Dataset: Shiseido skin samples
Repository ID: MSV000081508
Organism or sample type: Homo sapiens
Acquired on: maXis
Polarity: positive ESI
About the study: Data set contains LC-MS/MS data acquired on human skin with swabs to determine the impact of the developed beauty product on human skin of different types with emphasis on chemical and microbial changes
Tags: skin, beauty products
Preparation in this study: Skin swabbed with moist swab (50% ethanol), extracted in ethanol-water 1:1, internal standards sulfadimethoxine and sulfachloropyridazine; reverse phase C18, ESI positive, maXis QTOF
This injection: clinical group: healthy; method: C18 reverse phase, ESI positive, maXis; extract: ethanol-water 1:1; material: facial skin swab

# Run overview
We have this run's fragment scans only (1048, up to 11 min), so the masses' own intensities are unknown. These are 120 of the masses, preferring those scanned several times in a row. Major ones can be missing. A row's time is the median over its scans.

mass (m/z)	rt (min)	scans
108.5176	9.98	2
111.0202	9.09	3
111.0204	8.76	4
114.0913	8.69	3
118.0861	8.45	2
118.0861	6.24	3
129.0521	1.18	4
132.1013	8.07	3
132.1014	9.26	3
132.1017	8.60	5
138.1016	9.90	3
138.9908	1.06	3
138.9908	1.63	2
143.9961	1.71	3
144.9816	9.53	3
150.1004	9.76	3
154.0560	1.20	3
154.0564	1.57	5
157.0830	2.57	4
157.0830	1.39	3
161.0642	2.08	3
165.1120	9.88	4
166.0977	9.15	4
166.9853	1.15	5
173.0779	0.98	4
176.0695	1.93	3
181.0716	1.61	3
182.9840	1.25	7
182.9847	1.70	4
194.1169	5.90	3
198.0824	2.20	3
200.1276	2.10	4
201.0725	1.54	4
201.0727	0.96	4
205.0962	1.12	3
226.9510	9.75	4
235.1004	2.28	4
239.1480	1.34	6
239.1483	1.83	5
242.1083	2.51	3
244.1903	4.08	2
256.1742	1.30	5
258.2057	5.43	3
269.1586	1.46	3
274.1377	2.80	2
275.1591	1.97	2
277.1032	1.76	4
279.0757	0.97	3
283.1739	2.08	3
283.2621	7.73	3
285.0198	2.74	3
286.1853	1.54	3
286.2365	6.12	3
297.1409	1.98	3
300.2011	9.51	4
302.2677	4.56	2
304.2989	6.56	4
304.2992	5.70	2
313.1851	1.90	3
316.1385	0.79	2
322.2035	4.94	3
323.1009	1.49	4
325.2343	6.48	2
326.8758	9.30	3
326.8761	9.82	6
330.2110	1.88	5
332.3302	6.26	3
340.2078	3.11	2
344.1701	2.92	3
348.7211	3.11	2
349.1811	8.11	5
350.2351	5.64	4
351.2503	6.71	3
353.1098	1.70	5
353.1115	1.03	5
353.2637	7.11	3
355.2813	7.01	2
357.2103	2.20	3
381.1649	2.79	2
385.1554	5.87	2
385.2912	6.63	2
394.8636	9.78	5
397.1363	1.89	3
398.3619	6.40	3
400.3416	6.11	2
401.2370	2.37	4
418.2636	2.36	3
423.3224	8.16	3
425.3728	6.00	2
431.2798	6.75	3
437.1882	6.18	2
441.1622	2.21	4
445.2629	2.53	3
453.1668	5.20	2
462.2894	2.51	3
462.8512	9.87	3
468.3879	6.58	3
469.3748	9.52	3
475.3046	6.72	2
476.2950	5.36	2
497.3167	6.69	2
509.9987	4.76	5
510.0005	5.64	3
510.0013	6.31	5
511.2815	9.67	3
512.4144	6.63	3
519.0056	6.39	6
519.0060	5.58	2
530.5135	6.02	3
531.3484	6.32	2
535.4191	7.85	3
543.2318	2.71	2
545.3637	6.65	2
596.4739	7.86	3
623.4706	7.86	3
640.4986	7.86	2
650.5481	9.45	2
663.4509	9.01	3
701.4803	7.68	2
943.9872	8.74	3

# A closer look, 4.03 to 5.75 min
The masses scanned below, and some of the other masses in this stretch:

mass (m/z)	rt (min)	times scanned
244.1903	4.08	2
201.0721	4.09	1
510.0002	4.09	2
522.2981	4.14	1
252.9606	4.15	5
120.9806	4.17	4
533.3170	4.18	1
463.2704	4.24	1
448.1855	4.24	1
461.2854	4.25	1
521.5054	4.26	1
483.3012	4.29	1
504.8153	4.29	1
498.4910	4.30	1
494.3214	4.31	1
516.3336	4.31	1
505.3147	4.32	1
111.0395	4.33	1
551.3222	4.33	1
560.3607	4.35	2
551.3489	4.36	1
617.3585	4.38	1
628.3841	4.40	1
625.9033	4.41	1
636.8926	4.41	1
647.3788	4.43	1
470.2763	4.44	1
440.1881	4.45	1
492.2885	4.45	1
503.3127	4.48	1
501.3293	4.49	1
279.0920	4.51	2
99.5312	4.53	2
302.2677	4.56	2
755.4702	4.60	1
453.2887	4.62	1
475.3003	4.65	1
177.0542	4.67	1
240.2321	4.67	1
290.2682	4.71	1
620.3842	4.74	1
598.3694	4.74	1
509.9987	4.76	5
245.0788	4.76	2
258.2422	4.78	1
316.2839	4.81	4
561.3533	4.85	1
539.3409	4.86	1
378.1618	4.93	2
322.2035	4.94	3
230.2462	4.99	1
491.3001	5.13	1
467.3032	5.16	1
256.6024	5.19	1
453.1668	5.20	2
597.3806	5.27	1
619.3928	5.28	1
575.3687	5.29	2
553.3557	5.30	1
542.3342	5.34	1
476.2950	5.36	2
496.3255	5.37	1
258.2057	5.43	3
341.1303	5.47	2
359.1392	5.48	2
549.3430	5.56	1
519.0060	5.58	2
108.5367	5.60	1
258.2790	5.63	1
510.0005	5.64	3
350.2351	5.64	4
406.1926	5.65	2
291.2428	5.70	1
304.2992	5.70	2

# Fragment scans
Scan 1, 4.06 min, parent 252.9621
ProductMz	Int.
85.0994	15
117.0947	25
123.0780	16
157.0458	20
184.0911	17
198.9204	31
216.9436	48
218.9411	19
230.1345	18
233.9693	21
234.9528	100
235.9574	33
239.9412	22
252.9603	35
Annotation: Reads as inorganic or metal-containing ion. This scan alone may not settle the call. Confidence 0.78.

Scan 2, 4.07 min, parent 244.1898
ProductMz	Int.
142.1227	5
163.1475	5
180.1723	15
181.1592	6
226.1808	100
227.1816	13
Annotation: Composition C13H26NO3+; not identified further. This scan alone may not settle the call. Confidence 0.91.
Assigned peaks: 142.1227 = C8H16NO+; 163.1475 = C12H19+; 181.1592 = C12H21O+ (loss of CH5NO2); 226.1808 = C13H24NO2+ (loss of H2O)

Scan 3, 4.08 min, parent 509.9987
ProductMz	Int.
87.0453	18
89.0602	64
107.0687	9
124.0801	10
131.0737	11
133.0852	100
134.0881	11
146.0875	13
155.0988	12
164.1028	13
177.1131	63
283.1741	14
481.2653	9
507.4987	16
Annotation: Low-mass fragments fit 107.0687 C4H11O3+, 89.0602 C4H9O2+, 87.0453 C4H7O2+. Formula: undetermined. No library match.

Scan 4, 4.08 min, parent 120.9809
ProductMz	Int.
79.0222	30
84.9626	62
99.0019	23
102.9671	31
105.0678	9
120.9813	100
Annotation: Reads as inorganic or metal-containing ion. This scan alone may not settle the call. Confidence 0.75.

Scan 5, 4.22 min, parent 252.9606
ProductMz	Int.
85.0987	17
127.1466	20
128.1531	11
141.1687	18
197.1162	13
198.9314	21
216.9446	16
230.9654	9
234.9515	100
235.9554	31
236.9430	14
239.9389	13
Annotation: Reads as inorganic or metal-containing ion. Confidence 0.80.

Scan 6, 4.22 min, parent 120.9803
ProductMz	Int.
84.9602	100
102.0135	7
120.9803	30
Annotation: Probably not a sample metabolite as such: calcium adduct ion, CaCH5O4+. This scan alone may not settle the call. Confidence 0.81.

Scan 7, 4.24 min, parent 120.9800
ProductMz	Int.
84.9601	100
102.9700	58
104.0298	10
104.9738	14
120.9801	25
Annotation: Probably not a sample metabolite as such: calcium adduct ion, CaCH5O4+. Confidence 0.82.

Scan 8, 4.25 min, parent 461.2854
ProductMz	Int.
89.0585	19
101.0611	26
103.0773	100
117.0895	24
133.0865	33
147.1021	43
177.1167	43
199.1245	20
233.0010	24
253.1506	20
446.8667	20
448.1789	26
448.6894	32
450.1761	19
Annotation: Tentative composition C25H42NaO6+. This spectrum alone may not be enough to confirm it.

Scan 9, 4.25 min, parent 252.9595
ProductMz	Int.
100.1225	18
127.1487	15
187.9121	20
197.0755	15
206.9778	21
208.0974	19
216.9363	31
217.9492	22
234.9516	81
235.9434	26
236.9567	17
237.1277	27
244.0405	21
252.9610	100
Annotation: Reads as inorganic or metal-containing ion. This scan alone may not settle the call. Confidence 0.78.

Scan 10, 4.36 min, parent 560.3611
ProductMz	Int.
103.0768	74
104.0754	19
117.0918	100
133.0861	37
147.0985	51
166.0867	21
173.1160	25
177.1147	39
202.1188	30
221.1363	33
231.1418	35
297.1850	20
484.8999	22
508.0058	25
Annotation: Formula: undetermined. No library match.

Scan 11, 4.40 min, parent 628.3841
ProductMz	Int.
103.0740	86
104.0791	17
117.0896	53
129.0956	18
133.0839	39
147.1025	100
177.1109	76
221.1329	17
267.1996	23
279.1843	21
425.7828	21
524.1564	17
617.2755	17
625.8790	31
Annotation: Formula: undetermined. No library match.

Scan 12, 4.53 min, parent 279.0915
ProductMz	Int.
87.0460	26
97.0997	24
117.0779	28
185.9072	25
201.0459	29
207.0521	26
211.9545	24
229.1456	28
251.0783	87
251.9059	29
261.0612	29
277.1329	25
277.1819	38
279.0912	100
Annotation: Tentative composition C18H16OP+. This scan alone may not settle the call. Some main peaks are unassigned, so the spectrum may be mixed.

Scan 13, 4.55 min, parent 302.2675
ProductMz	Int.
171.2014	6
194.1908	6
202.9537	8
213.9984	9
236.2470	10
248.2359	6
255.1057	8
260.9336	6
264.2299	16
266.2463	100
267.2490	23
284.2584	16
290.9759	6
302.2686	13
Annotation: Ion C17H36NO3+, likely [M+H]+ of C17H35NO3; structure open. This scan alone may not settle the call. Confidence 0.72.
Assigned peaks: 248.2359 = C17H30N+ (loss of 3 H2O); 266.2463 = C17H32NO+ (loss of 2 H2O); 284.2584 = C17H34NO2+ (loss of H2O); 302.2686 = C17H36NO3+ (precursor)

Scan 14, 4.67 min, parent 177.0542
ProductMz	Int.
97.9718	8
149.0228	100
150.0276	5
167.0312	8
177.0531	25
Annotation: Composition C10H9O3+; not identified further. Confidence 1.00.
Candidates for C10H10O4 [M+H-H2O]+, with the chance of each: Monoethyl phthalate, CCOC(=O)c1ccccc1C(=O)O, p=36%; something else, p=64%
Assigned peaks: 149.0228 = C8H5O3+ (loss of C2H4); 177.0531 = C10H9O3+ (precursor)

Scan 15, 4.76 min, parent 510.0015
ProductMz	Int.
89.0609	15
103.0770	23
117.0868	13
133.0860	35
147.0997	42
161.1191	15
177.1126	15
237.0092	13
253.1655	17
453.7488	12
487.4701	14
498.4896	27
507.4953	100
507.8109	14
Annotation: Low-mass fragments fit 103.0770 C5H11O2+, 89.0609 C4H9O2+. Formula: undetermined. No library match.

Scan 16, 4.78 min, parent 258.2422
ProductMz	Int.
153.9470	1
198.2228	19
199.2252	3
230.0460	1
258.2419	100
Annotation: Composition C15H32NO2+; not identified further. Confidence 0.93.
Assigned peaks: 198.2228 = C13H28N+ (loss of C2H4O2); 258.2419 = C15H32NO2+ (precursor)

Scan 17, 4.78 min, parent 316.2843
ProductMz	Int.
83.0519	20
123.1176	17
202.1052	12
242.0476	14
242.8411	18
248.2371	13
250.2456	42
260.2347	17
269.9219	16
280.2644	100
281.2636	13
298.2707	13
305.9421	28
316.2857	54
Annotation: Composition C18H38NO3+; not identified further.

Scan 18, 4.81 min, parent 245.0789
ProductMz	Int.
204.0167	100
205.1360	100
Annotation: Composition C12H14NaO4+; not identified further. Another ion of the same compound would help confirm this.

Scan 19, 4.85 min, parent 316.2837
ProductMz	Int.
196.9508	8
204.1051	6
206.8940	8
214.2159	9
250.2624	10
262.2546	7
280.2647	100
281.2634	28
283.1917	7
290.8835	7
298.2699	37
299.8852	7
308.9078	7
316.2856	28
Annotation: Ion C18H38NO3+, likely [M+H]+ of C18H37NO3; structure open. Confidence 0.81.
Candidates for C18H37NO3 [M+H]+, with the chance of each: Prosopine, CC(O)CCCCCCCCCCC1CCC(O)C(CO)N1, p=14%; something else, p=86%
Assigned peaks: 214.2159 = C13H28NO+; 262.2546 = C18H32N+ (loss of 3 H2O); 280.2647 = C18H34NO+ (loss of 2 H2O); 316.2856 = C18H38NO3+ (precursor)

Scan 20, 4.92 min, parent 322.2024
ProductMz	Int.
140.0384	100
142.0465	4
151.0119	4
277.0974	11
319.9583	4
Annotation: Ion C15H32NO4S+, likely [M+H]+ of C15H31NO4S; structure open. This scan alone may not settle the call. Confidence 0.82.
Candidates for C15H31NO4S [M+H]+, with the chance of each: 2-[dodecanoyl(methyl)amino]ethanesulfonic acid, CCCCCCCCCCCC(=O)N(C)CCS(=O)(=O)O, p=41%; something else, p=59%
Assigned peaks: 140.0384 = C3H10NO3S+

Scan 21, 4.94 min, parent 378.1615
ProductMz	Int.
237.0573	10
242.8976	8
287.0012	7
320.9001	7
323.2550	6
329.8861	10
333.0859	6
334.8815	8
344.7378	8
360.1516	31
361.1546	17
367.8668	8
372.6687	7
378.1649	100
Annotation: Tentative composition C21H26ClFNO2+. This scan alone may not settle the call.

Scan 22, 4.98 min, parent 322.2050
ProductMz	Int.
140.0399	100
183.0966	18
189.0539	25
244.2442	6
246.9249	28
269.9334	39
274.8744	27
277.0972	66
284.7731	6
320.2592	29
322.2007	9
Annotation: Tentative composition C15H32NO4S+. This scan alone may not settle the call. Some main peaks are unassigned, so the spectrum may be mixed.

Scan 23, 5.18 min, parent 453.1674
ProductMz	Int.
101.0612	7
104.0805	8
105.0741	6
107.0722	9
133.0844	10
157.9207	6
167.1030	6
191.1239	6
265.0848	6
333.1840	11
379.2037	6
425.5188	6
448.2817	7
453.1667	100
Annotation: Tentative composition C24H30KO6+. Another ion of the same compound would help confirm this.

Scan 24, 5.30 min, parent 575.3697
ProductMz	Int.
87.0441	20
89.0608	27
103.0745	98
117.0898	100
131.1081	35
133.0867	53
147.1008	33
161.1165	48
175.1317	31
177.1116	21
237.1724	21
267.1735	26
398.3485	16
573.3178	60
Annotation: Low-mass fragments fit 89.0608 C4H9O2+, 87.0441 C4H7O2+. Formula: undetermined. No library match.

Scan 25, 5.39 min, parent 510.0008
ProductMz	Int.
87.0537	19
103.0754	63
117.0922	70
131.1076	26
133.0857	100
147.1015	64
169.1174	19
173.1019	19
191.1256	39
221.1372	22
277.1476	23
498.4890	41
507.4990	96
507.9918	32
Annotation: Low-mass fragments fit 87.0537 C3H7N2O+. Formula: undetermined. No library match.

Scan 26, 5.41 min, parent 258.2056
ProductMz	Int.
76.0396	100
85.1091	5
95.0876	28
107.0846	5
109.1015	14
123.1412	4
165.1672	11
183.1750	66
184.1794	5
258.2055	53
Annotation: [M+H]+ of C14H27NO3; probably N-Lauroylglycine, CCCCCCCCCCCC(=O)NCC(=O)O or a near isomer. Confidence 0.89.
Assigned peaks: 76.0396 = C2H6NO2+; 107.0846 = C8H11+; 109.1015 = C8H13+; 183.1750 = C12H23O+ (loss of C2H5NO2); 258.2055 = C14H28NO3+ (precursor)

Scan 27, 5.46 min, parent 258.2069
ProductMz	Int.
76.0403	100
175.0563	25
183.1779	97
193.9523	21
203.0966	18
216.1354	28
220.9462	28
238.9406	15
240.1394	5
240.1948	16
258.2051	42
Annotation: Tentative composition C14H28NO3+. Some main peaks are unassigned, so the spectrum may be mixed.

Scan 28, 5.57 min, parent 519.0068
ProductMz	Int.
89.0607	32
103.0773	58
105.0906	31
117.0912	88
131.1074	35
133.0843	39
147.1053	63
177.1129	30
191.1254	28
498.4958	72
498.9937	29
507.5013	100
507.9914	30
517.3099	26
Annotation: Low-mass fragments fit 105.0906 C5H13O2+, 103.0773 C5H11O2+, 89.0607 C4H9O2+. Formula: undetermined. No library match.

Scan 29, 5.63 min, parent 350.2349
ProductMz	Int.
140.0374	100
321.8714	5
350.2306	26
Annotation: Tentative composition C17H36NO4S+. Confidence 0.53.
Candidates for C17H35NO4S [M+H]+, with the chance of each: 2-[methyl(tetradecanoyl)amino]ethanesulfonic acid, CCCCCCCCCCCCCC(=O)N(C)CCS(=O)(=O)O, p=46%; something else, p=54%
Assigned peaks: 140.0374 = C3H10NO3S+

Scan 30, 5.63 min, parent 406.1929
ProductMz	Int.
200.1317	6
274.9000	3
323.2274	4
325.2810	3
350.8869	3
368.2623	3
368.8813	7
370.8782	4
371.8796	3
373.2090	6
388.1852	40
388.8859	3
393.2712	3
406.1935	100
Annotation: Losses from the precursor: H2O to 388.1852. Candidate ion formulas, none certain: C27H24N3O+ 0.30. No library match.

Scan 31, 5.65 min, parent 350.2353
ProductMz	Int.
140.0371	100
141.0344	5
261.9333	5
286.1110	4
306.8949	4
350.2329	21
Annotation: Candidate ion formulas, none certain: C17H36NO4S+ 0.21. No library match.

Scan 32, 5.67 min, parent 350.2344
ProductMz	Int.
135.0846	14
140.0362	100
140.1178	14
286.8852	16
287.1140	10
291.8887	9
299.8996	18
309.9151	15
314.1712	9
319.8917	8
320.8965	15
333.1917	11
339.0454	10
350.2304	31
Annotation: Tentatively 2-[methyl(tetradecanoyl)amino]ethanesulfonic acid, CCCCCCCCCCCCCC(=O)N(C)CCS(=O)(=O)O or a related isomer (C17H35NO4S, [M+H]+). This scan alone may not settle the call. Confidence 0.66.
Assigned peaks: 135.0846 = C6H15OS+

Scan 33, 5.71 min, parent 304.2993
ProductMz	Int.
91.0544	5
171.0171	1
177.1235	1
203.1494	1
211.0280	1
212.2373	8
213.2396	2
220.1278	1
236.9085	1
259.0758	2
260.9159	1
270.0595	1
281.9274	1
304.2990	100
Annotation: [M]+ of C21H38N; probably Benzododecinium, CCCCCCCCCCCC[N+](C)(C)Cc1ccccc1 or a near isomer. This scan alone may not settle the call. Confidence 0.90.
Assigned peaks: 91.0544 = C7H7+; 212.2373 = C14H30N+ (loss of C7H8); 304.2990 = C21H38N+ (precursor)

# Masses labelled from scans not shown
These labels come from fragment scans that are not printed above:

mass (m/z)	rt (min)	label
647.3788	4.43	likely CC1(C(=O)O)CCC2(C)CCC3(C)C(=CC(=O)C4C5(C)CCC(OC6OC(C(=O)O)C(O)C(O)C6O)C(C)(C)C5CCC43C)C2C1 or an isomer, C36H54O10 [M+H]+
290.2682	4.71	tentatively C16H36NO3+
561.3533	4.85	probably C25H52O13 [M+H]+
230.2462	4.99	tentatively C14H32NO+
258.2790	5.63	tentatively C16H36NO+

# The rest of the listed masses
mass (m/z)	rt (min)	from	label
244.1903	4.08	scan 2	probably C13H26NO3+
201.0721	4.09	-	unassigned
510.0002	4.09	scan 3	unassigned
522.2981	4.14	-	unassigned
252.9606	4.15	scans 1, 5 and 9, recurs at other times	probably an inorganic or metal-containing ion (perhaps background, or a peak's tail)
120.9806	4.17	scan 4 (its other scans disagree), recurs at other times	probably an inorganic or metal-containing ion (perhaps background, or a peak's tail)
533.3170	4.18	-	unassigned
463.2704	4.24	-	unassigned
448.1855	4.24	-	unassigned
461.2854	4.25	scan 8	tentatively C25H42NaO6+
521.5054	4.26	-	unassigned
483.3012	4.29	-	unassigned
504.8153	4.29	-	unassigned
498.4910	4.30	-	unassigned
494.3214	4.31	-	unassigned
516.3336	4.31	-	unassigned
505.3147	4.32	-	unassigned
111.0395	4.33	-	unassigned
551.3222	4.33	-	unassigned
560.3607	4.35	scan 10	unassigned
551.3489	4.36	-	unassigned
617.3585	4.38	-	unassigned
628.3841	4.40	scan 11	unassigned
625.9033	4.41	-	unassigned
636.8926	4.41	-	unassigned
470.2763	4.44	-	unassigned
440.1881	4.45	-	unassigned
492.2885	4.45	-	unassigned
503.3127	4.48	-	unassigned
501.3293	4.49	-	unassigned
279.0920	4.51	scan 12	tentatively C18H16OP+ (the spectrum may be mixed)
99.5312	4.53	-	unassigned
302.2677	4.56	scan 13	probably C17H35NO3 [M+H]+
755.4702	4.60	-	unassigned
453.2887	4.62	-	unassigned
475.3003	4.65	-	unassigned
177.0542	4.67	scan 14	C10H9O3+
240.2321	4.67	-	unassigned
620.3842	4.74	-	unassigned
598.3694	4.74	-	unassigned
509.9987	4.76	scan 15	unassigned
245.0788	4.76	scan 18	probably C12H14NaO4+
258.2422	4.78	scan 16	C15H32NO2+
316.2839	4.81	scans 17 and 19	probably C18H37NO3 [M+H]+
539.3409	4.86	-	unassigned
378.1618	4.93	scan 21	tentatively C21H26ClFNO2+
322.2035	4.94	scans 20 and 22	probably C15H31NO4S [M+H]+
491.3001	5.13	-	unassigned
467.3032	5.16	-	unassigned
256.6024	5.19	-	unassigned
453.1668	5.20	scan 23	tentatively C24H30KO6+
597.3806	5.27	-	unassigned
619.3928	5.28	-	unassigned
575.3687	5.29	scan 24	unassigned
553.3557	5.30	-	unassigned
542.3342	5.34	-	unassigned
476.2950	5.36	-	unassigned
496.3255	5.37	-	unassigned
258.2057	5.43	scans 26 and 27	likely N-Lauroylglycine or an isomer, C14H27NO3 [M+H]+
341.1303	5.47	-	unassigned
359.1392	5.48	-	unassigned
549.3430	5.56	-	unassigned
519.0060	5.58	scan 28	unassigned
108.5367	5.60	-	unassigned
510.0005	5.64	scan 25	unassigned
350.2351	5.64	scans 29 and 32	tentatively 2-[methyl(tetradecanoyl)amino]ethanesulfonic acid or an isomer, C17H35NO4S [M+H]+
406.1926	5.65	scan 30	unassigned
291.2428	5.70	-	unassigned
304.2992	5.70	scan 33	likely Benzododecinium or an isomer, C21H38N [M]+, usually a lab contaminant